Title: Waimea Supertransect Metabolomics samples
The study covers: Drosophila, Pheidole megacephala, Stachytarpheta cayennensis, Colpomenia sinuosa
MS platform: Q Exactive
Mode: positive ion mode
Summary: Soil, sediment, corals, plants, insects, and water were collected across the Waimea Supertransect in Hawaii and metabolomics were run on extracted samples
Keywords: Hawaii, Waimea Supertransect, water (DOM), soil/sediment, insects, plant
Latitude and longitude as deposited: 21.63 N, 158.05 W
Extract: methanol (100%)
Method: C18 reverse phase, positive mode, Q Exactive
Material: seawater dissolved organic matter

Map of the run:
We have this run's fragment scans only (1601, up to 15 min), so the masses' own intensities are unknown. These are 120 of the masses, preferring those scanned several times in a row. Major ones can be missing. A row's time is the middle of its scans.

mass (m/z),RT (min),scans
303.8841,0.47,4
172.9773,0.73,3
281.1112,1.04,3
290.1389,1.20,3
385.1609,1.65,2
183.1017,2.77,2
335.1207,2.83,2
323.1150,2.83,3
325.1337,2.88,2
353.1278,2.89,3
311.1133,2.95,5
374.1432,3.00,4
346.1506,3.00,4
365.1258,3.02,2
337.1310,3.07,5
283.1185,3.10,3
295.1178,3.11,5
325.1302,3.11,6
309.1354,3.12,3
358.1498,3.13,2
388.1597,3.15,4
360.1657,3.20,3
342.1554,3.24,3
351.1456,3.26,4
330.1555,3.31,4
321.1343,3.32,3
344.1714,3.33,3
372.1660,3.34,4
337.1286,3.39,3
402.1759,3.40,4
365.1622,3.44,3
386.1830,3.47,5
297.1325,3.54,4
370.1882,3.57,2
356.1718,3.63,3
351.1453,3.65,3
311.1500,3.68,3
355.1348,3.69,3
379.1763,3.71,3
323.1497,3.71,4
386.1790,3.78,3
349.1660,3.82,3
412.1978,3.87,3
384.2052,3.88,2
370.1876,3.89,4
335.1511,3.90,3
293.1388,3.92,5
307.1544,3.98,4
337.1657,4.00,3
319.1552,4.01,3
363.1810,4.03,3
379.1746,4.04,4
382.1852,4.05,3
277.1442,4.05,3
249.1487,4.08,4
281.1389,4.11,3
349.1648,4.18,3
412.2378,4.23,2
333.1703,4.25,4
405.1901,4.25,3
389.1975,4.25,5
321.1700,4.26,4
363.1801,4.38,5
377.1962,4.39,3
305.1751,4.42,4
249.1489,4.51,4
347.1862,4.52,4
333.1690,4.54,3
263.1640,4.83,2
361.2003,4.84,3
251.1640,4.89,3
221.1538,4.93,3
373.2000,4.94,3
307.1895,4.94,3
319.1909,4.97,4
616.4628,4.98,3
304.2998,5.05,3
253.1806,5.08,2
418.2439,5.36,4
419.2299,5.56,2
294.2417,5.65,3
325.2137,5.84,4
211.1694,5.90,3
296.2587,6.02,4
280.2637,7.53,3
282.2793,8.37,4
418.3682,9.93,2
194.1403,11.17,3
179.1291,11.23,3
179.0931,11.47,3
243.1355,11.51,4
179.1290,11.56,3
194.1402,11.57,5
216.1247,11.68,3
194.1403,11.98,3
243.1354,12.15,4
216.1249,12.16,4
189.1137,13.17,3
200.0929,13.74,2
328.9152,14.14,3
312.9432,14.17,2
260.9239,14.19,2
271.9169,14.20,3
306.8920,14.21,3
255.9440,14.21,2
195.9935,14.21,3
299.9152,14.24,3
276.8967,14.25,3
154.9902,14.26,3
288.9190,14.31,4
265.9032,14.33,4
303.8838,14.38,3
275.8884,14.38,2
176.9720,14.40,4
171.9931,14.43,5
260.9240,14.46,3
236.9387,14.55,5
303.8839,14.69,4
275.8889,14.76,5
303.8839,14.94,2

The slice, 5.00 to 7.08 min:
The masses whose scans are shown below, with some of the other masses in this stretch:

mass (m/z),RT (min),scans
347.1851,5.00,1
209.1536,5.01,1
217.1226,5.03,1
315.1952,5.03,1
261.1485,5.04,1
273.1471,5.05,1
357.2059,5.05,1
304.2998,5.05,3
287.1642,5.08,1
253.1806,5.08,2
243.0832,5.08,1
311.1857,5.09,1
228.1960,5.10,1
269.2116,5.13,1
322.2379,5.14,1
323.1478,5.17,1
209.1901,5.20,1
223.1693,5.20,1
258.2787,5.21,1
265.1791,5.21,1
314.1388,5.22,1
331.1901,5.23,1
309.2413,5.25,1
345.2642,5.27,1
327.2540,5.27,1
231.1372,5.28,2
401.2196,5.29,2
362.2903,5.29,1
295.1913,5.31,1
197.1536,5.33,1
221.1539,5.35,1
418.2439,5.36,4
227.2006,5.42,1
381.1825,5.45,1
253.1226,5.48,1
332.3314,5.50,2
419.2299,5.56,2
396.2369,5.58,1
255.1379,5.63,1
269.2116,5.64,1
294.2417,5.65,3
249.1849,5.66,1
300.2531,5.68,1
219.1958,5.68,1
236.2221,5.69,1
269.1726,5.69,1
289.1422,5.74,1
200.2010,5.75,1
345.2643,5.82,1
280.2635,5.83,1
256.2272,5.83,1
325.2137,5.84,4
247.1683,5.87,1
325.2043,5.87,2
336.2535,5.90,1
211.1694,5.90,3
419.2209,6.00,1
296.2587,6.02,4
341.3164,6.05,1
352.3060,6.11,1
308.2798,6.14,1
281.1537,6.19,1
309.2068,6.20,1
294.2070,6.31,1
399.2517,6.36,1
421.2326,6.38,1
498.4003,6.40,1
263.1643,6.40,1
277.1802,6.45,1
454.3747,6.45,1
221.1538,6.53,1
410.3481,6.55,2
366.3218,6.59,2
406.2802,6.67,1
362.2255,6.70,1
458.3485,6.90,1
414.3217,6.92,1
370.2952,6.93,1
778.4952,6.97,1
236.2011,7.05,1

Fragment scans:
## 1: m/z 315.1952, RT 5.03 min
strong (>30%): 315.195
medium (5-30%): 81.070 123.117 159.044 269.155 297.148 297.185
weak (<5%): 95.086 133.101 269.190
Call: Composition C20H27O3+; not identified further.
Assigned peaks: 81.070 C6H9+; 95.086 C7H11+; 123.117 C9H15+ (C11H12O3 lost); 133.101 C10H13+ (C10H14O3 lost); 159.044 C10H7O2+ (C10H20O lost); 269.155 C18H21O2+ (C2H6O lost); 297.185 C20H25O2+ (H2O lost); 315.195 precursor

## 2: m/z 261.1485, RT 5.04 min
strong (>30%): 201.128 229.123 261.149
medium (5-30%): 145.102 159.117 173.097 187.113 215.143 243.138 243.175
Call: Composition C16H21O3+; not identified further.
Assigned peaks: 145.102 C11H13+ (C5H8O3 lost); 159.117 C12H15+ (C4H6O3 lost); 173.097 C12H13O+ (C4H8O2 lost); 187.113 C13H15O+ (C3H6O2 lost); 201.128 C14H17O+ (C2H4O2 lost); 215.143 C15H19O+ (CH2O2 lost); 229.123 C15H17O2+ (CH4O lost); 243.138 C16H19O2+ (H2O lost); 261.149 precursor

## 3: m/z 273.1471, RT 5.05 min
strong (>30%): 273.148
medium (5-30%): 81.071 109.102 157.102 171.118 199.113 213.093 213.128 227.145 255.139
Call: Composition C17H21O3+; not identified further.
Assigned peaks: 81.071 C6H9+ (C11H12O3 lost); 109.102 C8H13+ (C9H8O3 lost); 157.102 C12H13+ (C5H8O3 lost); 171.118 C13H15+ (C4H6O3 lost); 199.113 C14H15O+ (C3H6O2 lost); 213.093 C14H13O2+ (C3H8O lost); 213.128 C15H17O+ (C2H4O2 lost); 227.145 C16H19O+ (CH2O2 lost); 255.139 C17H19O2+ (H2O lost); 273.148 precursor

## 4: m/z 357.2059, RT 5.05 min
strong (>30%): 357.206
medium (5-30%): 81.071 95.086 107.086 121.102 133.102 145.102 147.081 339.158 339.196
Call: Composition C22H29O4+; not identified further.
Assigned peaks: 81.071 C6H9+; 95.086 C7H11+; 107.086 C8H11+; 121.102 C9H13+; 133.102 C10H13+; 145.102 C11H13+; 147.081 C10H11O+; 339.196 C22H27O3+ (H2O lost); 357.206 precursor

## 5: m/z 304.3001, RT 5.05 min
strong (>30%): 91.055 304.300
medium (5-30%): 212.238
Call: Composition C21H38N+; not identified further. Likely class: Benzene and substituted derivatives.
Assigned peaks: 91.055 C7H7+; 212.238 C14H30N+ (C7H8 lost); 304.300 precursor

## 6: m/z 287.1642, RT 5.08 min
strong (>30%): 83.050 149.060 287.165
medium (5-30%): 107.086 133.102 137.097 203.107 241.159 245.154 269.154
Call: Composition C18H23O3+; not identified further.
Assigned peaks: 83.050 C5H7O+; 107.086 C8H11+ (C10H12O3 lost); 133.102 C10H13+ (C8H10O3 lost); 137.097 C9H13O+ (C9H10O2 lost); 149.060 C9H9O2+ (C9H14O lost); 203.107 C13H15O2+ (C5H8O lost); 241.159 C17H21O+ (CH2O2 lost); 245.154 C16H21O2+ (C2H2O lost); 269.154 C18H21O2+ (H2O lost); 287.165 precursor

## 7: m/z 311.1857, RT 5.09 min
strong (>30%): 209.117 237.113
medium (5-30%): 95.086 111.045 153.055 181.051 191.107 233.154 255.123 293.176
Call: Best ion formula, uncertain: C17H27O5+.
Assigned peaks: 95.086 C7H11+; 111.045 C6H7O2+; 153.055 C8H9O3+ (C9H18O2 lost); 181.051 C9H9O4+ (C8H18O lost); 191.107 C12H15O2+ (C5H12O3 lost); 209.117 C12H17O3+ (C5H10O2 lost); 233.154 C15H21O2+ (C2H6O3 lost); 237.113 C13H17O4+ (C4H10O lost); 255.123 C13H19O5+ (C4H8 lost); 293.176 C17H25O4+ (H2O lost)

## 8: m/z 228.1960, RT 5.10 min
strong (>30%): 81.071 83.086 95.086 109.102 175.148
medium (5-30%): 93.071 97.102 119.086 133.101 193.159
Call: Composition C13H26NO2+; not identified further. Likely class: Fatty Acyls.
Assigned peaks: 81.071 C6H9+ (C7H17NO2 lost); 83.086 C6H11+ (C7H15NO2 lost); 93.071 C7H9+; 95.086 C7H11+ (C6H15NO2 lost); 97.102 C7H13+ (C6H13NO2 lost); 109.102 C8H13+ (C5H13NO2 lost); 119.086 C9H11+; 133.101 C10H13+; 175.148 C13H19+ (2 H2O + NH3 lost); 193.159 C13H21O+ (H2O + NH3 lost)

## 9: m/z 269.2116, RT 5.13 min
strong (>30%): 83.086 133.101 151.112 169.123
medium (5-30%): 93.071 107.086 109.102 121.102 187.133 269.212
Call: Composition C16H29O3+; not identified further.
Assigned peaks: 83.086 C6H11+ (C10H18O3 lost); 93.071 C7H9+ (C9H20O3 lost); 107.086 C8H11+ (C8H18O3 lost); 109.102 C8H13+ (C8H16O3 lost); 121.102 C9H13+ (C7H16O3 lost); 133.101 C10H13+; 151.112 C10H15O+ (C6H14O2 lost); 169.123 C10H17O2+ (C6H12O lost); 187.133 C10H19O3+ (C6H10 lost); 269.212 precursor

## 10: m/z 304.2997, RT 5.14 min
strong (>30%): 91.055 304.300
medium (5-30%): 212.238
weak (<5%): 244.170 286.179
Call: [M]+ of C21H38N: Benzododecinium, CCCCCCCCCCCC[N+](C)(C)Cc1ccccc1, or an isomer much like it. Likely class: Benzene and substituted derivatives.
Assigned peaks: 91.055 C7H7+; 212.238 C14H30N+ (C7H8 lost); 304.300 precursor

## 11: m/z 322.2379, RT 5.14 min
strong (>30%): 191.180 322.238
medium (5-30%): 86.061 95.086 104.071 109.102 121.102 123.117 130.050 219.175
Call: Composition C19H32NO3+; not identified further.
Assigned peaks: 86.061 C4H8NO+; 95.086 C7H11+; 104.071 C4H10NO2+; 109.102 C8H13+; 121.102 C9H13+; 123.117 C9H15+ (C10H17NO3 lost); 130.050 C5H8NO3+ (C14H24 lost); 191.180 C14H23+ (C5H9NO3 lost); 219.175 C15H23O+ (C4H9NO2 lost); 322.238 precursor

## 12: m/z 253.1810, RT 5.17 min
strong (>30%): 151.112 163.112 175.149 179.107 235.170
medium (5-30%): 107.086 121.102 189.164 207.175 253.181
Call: Likely formula C15H24O3 ([M+H]+, ion C15H25O3+).
Assigned peaks: 107.086 C8H11+ (C7H14O3 lost); 121.102 C9H13+ (C6H12O3 lost); 151.112 C10H15O+ (C5H10O2 lost); 163.112 C11H15O+ (C4H10O2 lost); 175.149 C13H19+ (C2H6O3 lost); 179.107 C11H15O2+ (C4H10O lost); 189.164 C14H21+ (CH2O2 + H2O lost); 207.175 C14H23O+ (CH2O2 lost); 235.170 C15H23O2+ (H2O lost); 253.181 precursor

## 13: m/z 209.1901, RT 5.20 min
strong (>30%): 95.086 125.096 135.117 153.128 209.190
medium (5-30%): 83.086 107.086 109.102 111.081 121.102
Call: Composition C14H25O+; not identified further.
Assigned peaks: 83.086 C6H11+ (C8H14O lost); 95.086 C7H11+ (C7H14O lost); 107.086 C8H11+ (C6H14O lost); 109.102 C8H13+ (C6H12O lost); 111.081 C7H11O+ (C7H14 lost); 121.102 C9H13+ (C5H12O lost); 125.096 C8H13O+ (C6H12 lost); 135.117 C10H15+ (C4H10O lost); 153.128 C10H17O+ (C4H8 lost); 209.190 precursor

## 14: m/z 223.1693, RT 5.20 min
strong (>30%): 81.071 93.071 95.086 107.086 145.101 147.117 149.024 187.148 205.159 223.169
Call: Likely formula C14H22O2 ([M+H]+, ion C14H23O2+).
Assigned peaks: 81.071 C6H9+ (C8H14O2 lost); 93.071 C7H9+ (C7H14O2 lost); 95.086 C7H11+ (C7H12O2 lost); 107.086 C8H11+ (C6H12O2 lost); 145.101 C11H13+; 147.117 C11H15+ (C3H8O2 lost); 187.148 C14H19+ (2 H2O lost); 205.159 C14H21O+ (H2O lost); 223.169 precursor

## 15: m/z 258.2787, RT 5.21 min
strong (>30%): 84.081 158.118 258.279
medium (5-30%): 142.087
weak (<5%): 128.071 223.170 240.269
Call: Likely formula C16H35NO ([M+H]+, ion C16H36NO+).

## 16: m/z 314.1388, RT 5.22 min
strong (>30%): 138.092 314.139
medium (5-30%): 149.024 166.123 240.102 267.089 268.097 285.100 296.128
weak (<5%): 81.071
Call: Tentative: 2-[4-(Diethylamino)-2-hydroxybenzoyl]benzoic acid (C18H19NO4, [M+H]+), CCN(CC)c1ccc(C(=O)c2ccccc2C(=O)O)c(O)c1, or a close isomer.
Assigned peaks: 138.092 C8H12NO+ (C10H8O3 lost); 149.024 C8H5O3+ (C10H15NO lost); 166.123 C10H16NO+ (C8H4O3 lost); 240.102 C15H14NO2+ (C3H6O2 lost); 268.097 C16H14NO3+ (C2H6O lost); 285.100 C16H15NO4+•; 296.128 C18H18NO3+ (H2O lost); 314.139 precursor

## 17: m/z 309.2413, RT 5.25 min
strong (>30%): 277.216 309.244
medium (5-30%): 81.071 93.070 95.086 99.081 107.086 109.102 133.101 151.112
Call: Composition C19H33O3+; not identified further. Likely class: Fatty Acyls.
Assigned peaks: 81.071 C6H9+; 93.070 C7H9+; 95.086 C7H11+; 99.081 C6H11O+; 107.086 C8H11+; 109.102 C8H13+; 133.101 C10H13+ (C9H20O3 lost); 151.112 C10H15O+ (C9H18O2 lost); 277.216 C18H29O2+ (CH4O lost); 309.244 precursor

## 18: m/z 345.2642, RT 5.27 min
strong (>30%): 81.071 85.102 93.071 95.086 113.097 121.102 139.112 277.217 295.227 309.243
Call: A weak lead: FA 18:1;O3 methyl ester, C19H36O5, [M+H]+.
Assigned peaks: 81.071 C6H9+; 85.102 C6H13+; 93.071 C7H9+; 95.086 C7H11+; 113.097 C7H13O+; 121.102 C9H13+; 139.112 C9H15O+; 277.217 C18H29O2+; 295.227 C18H31O3+; 309.243 C19H33O3+ (2 H2O lost)

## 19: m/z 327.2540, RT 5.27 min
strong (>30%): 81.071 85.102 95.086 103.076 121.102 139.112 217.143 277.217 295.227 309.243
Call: Elutes with scan 18, and together they fit one molecule, C19H36O5, as [M+H]+ there and [M+H-H2O]+ here. So this ion is probably C19H35O4+.
Assigned peaks: 81.071 C6H9+; 85.102 C6H13+; 95.086 C7H11+; 103.076 C5H11O2+; 121.102 C9H13+; 139.112 C9H15O+ (C10H20O3 lost); 217.143 C11H21O4+ (C8H14 lost); 277.217 C18H29O2+; 295.227 C18H31O3+ (CH4O lost); 309.243 C19H33O3+ (H2O lost)

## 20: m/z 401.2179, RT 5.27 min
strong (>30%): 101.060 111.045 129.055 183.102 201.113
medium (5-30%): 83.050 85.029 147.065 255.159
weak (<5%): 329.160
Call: Composition C20H33O8+; not identified further. Likely class: Carboxylic acids and derivatives.
Assigned peaks: 83.050 C5H7O+; 85.029 C4H5O2+; 101.060 C5H9O2+; 111.045 C6H7O2+; 129.055 C6H9O3+; 147.065 C6H11O4+; 183.102 C10H15O3+; 201.113 C10H17O4+; 255.159 C14H23O4+ (C6H10O4 lost)

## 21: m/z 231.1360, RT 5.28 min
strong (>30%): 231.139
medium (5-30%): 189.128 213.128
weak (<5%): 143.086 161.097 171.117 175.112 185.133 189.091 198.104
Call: No formula scored well. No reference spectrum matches.

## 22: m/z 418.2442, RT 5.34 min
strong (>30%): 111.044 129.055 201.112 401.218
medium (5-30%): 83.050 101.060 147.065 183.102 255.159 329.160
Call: [M+NH4]+ of C20H32O8. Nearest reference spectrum (AA-BD)2 cylic, C1CCCC(=O)OCCCCOC(=O)CCCCC(=O)OCCCCOC1=O; the fit is partial, so an isomer is as likely.
Assigned peaks: 83.050 C5H7O+; 101.060 C5H9O2+; 111.044 C6H7O2+; 129.055 C6H9O3+; 147.065 C6H11O4+; 183.102 C10H15O3+; 201.112 C10H17O4+; 255.159 C14H23O4+ (C6H13NO4 lost); 401.218 C20H33O8+ (NH3 lost)

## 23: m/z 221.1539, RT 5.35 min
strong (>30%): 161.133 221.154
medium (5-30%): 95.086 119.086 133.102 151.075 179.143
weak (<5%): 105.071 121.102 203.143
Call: Composition C14H21O2+; not identified further.
Assigned peaks: 95.086 C7H11+ (C7H10O2 lost); 105.071 C8H9+ (C6H12O2 lost); 119.086 C9H11+ (C5H10O2 lost); 121.102 C9H13+ (C5H8O2 lost); 133.102 C10H13+ (C4H8O2 lost); 151.075 C9H11O2+ (C5H10 lost); 161.133 C12H17+ (C2H4O2 lost); 179.143 C12H19O+ (C2H2O lost); 203.143 C14H19O+ (H2O lost); 221.154 precursor

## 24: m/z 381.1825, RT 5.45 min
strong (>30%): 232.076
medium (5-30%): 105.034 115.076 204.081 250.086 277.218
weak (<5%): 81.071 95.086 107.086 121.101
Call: Likely formula C22H21NO4 ([M+NH4]+, ion C22H25N2O4+). Likely class: Benzene and substituted derivatives.
Candidates for C22H21NO4 [M+NH4]+, with the chance of each: CCC(COC(=O)C(C#N)=C(c1ccccc1)c1ccccc1)CC(=O)O (0.35); N#CC(C(=O)OCCCCCC(=O)O)=C(c1ccccc1)c1ccccc1 (in silico) (0.13); none of these (0.52)
Assigned peaks: 105.034 C7H5O+; 115.076 C6H11O2+; 232.076 C16H10NO+ (C6H15NO3 lost); 250.086 C16H12NO2+ (C6H13NO2 lost)

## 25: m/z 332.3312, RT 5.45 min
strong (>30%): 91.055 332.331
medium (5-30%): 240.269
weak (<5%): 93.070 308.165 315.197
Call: Composition C23H42N+; not identified further. Likely class: Benzene and substituted derivatives.
Assigned peaks: 91.055 C7H7+; 93.070 C7H9+; 240.269 C16H34N+ (C7H8 lost); 332.331 precursor

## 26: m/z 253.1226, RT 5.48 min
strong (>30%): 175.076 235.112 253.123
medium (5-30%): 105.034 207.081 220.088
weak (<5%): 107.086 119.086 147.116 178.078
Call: Likely formula C17H16O2 ([M+H]+, ion C17H17O2+).
Assigned peaks: 105.034 C7H5O+ (C10H12O lost); 119.086 C9H11+ (C8H6O2 lost); 175.076 C11H11O2+ (C6H6 lost); 207.081 C15H11O+ (C2H6O lost); 235.112 C17H15O+ (H2O lost); 253.123 precursor

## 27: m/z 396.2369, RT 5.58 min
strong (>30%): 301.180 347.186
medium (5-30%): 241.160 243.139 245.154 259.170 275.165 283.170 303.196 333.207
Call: Likely formula C21H30O6 ([M+NH4]+, ion C21H34NO6+).
Assigned peaks: 245.154 C16H21O2+ (C5H13NO4 lost); 259.170 C17H23O2+ (C4H11NO4 lost); 275.165 C17H23O3+ (C4H11NO3 lost); 283.170 C19H23O2+; 301.180 C19H25O3+; 303.196 C19H27O3+ (C2H7NO3 lost); 333.207 C20H29O4+ (CH5NO2 lost); 347.186 C20H27O5+

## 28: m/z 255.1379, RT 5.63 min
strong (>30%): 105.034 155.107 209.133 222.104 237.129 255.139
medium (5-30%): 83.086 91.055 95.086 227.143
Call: Composition C17H19O2+; not identified further.
Assigned peaks: 83.086 C6H11+ (C11H8O2 lost); 91.055 C7H7+ (C10H12O2 lost); 95.086 C7H11+ (C10H8O2 lost); 105.034 C7H5O+ (C10H14O lost); 155.107 C9H15O2+ (C8H4 lost); 209.133 C16H17+ (CH2O2 lost); 222.104 C16H14O+•; 227.143 C16H19O+ (CO lost); 237.129 C17H17O+ (H2O lost); 255.139 precursor

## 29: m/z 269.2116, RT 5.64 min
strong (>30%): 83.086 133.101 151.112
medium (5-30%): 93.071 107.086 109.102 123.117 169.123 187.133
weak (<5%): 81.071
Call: Composition C16H29O3+; not identified further.
Assigned peaks: 81.071 C6H9+ (C10H20O3 lost); 83.086 C6H11+ (C10H18O3 lost); 93.071 C7H9+ (C9H20O3 lost); 107.086 C8H11+ (C8H18O3 lost); 109.102 C8H13+ (C8H16O3 lost); 123.117 C9H15+ (C7H14O3 lost); 133.101 C10H13+; 151.112 C10H15O+ (C6H14O2 lost); 169.123 C10H17O2+ (C6H12O lost); 187.133 C10H19O3+ (C6H10 lost)

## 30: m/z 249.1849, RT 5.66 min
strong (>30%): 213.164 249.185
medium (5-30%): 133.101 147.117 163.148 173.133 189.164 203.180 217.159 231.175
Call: Composition C16H25O2+; not identified further.
Assigned peaks: 133.101 C10H13+ (C6H12O2 lost); 147.117 C11H15+ (C5H10O2 lost); 163.148 C12H19+ (C4H6O2 lost); 173.133 C13H17+ (C3H8O2 lost); 189.164 C14H21+ (C2H4O2 lost); 203.180 C15H23+ (CH2O2 lost); 213.164 C16H21+ (2 H2O lost); 217.159 C15H21O+ (CH4O lost); 231.175 C16H23O+ (H2O lost); 249.185 precursor

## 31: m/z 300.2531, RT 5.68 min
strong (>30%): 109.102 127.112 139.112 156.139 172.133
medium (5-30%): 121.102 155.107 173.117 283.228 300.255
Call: Composition C17H34NO3+; not identified further.
Assigned peaks: 109.102 C8H13+ (C9H21NO3 lost); 121.102 C9H13+; 127.112 C8H15O+ (C9H19NO2 lost); 139.112 C9H15O+ (C8H19NO2 lost); 155.107 C9H15O2+ (C8H19NO lost); 156.139 C9H18NO+ (C8H16O2 lost); 172.133 C9H18NO2+ (C8H16O lost); 173.117 C9H17O3+ (C8H17N lost); 283.228 C17H31O3+ (NH3 lost); 300.255 precursor

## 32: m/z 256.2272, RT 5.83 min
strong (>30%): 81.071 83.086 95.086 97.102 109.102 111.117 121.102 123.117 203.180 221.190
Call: Composition C15H30NO2+; not identified further.
Assigned peaks: 81.071 C6H9+ (C9H21NO2 lost); 83.086 C6H11+ (C9H19NO2 lost); 95.086 C7H11+ (C8H19NO2 lost); 97.102 C7H13+ (C8H17NO2 lost); 109.102 C8H13+ (C7H17NO2 lost); 111.117 C8H15+ (C7H15NO2 lost); 121.102 C9H13+; 123.117 C9H15+ (C6H15NO2 lost); 203.180 C15H23+ (2 H2O + NH3 lost); 221.190 C15H25O+ (H2O + NH3 lost)

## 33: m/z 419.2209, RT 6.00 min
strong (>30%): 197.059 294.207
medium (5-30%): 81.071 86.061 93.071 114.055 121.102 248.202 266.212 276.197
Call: Small ions: 121.102 C9H13+, 114.055 C5H8NO2+, 93.071 C7H9+, 86.061 C4H8NO+, 81.071 C6H9+. Formula candidates: C19H35N2O6S+ 0.12. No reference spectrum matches.

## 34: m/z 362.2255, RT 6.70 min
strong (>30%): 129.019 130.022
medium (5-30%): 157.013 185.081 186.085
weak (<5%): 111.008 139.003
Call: [M+H]+ of C18H32O7; best candidate, uncertain: Tributyl citrate, CCCCOC(=O)CC(O)(CC(=O)OCCCC)C(=O)OCCCC. The selected precursor is its M+1 isotope peak.

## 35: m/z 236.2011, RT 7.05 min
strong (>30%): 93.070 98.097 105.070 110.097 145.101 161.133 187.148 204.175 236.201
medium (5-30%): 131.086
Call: Likely formula C15H25NO ([M+H]+, ion C15H26NO+).
Assigned peaks: 93.070 C7H9+ (C8H17NO lost); 98.097 C6H12N+ (C9H14O lost); 105.070 C8H9+ (C7H17NO lost); 110.097 C7H12N+ (C8H14O lost); 161.133 C12H17+ (C3H9NO lost); 187.148 C14H19+; 204.175 C14H22N+ (CH4O lost); 236.201 precursor

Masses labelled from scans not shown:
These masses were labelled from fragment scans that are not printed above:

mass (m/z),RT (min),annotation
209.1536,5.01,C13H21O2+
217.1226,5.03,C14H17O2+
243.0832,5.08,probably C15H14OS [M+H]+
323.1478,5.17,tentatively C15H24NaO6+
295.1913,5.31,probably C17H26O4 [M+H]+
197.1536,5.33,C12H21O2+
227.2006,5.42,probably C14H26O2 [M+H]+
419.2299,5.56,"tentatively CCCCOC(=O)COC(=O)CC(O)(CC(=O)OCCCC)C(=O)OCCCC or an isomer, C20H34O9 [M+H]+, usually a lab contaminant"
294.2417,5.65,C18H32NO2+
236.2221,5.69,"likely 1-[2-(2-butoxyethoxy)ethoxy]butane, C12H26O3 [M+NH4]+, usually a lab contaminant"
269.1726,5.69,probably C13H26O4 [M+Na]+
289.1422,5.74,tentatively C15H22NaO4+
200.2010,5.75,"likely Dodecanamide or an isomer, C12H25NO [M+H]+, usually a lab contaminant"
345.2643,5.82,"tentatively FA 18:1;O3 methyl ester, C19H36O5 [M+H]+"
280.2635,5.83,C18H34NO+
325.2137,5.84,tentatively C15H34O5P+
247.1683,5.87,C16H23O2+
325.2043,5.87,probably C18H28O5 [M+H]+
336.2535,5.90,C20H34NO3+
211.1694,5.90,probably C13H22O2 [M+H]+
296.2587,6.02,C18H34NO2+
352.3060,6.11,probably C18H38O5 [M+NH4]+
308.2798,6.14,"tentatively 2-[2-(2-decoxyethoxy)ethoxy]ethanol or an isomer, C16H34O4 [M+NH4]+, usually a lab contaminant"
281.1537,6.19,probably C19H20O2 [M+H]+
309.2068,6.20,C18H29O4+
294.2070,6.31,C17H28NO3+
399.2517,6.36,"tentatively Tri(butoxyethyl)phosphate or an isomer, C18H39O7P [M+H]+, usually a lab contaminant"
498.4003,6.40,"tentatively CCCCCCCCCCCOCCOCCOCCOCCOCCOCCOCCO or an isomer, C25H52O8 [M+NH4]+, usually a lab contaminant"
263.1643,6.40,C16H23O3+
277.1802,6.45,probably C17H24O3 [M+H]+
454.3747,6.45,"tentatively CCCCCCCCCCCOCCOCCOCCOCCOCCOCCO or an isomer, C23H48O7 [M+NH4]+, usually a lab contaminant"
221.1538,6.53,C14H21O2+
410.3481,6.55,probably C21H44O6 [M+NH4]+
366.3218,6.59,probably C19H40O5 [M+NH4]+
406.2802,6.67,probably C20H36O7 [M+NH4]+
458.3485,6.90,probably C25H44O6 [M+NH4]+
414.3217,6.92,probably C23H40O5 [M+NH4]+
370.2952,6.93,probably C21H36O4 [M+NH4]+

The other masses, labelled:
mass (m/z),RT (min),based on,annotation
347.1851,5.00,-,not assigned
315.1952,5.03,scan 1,C20H27O3+
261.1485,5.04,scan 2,C16H21O3+
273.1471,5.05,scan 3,C17H21O3+
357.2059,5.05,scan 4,C22H29O4+
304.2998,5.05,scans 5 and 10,"Benzododecinium or an isomer, C21H38N [M]+, usually a lab contaminant"
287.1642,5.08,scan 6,C18H23O3+
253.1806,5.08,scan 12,probably C15H24O3 [M+H]+
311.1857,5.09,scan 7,tentatively C17H27O5+
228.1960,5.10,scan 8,C13H26NO2+
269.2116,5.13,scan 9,C16H29O3+
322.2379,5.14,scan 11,C19H32NO3+
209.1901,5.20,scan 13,C14H25O+
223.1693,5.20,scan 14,probably C14H22O2 [M+H]+
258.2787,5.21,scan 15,probably C16H35NO [M+H]+
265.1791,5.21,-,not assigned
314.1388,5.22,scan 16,"tentatively 2-[4-(Diethylamino)-2-hydroxybenzoyl]benzoic acid or an isomer, C18H19NO4 [M+H]+, usually a lab contaminant"
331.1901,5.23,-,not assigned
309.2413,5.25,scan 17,C19H33O3+
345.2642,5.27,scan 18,"tentatively FA 18:1;O3 methyl ester, C19H36O5 [M+H]+"
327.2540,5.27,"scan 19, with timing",probably [M+H-H2O]+ of the molecule that gives 345.2642 (tentatively FA 18:1;O3 methyl ester)
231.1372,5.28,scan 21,not assigned
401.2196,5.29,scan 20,C20H33O8+
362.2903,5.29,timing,probably [M+NH4]+ of the molecule that gives 345.2642 (tentatively FA 18:1;O3 methyl ester)
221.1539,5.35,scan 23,C14H21O2+
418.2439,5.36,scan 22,"tentatively (AA-BD)2 cylic or an isomer, C20H32O8 [M+NH4]+, usually a lab contaminant"
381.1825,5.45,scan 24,probably C22H21NO4 [M+NH4]+
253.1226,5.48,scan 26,probably C17H16O2 [M+H]+
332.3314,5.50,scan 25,C23H42N+
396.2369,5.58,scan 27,probably C21H30O6 [M+NH4]+
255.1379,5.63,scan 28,C17H19O2+
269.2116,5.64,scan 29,C16H29O3+
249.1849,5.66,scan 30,C16H25O2+
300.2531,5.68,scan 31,C17H34NO3+
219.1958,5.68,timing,"probably [M+H]+ of the molecule that gives 236.2221 (likely 1-[2-(2-butoxyethoxy)ethoxy]butane), usually a lab contaminant"
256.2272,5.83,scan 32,C15H30NO2+
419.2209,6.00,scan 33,not assigned
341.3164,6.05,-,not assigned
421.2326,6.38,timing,"probably [M+Na]+ of the molecule that gives 399.2517 (tentatively Tri(butoxyethyl)phosphate or an isomer), usually a lab contaminant"
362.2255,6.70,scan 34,perhaps an isotope peak of C18H33O7+
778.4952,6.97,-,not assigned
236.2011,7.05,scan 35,probably C15H25NO [M+H]+

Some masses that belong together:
- At 5.27 min, 3 masses probably come from one molecule, tentatively FA 18:1;O3 methyl ester (C19H36O5): 345.2642 [M+H]+, 362.2903 [M+NH4]+ and 327.2540 [M+H-H2O]+.
- At 5.69 min, 2 masses probably come from one molecule, likely 1-[2-(2-butoxyethoxy)ethoxy]butane (C12H26O3), usually a lab contaminant: 236.2221 [M+NH4]+ and 219.1958 [M+H]+.
- At 6.36 min, 2 masses probably come from one molecule, tentatively Tri(butoxyethyl)phosphate or an isomer (C18H39O7P), usually a lab contaminant: 399.2517 [M+H]+ and 421.2326 [M+Na]+.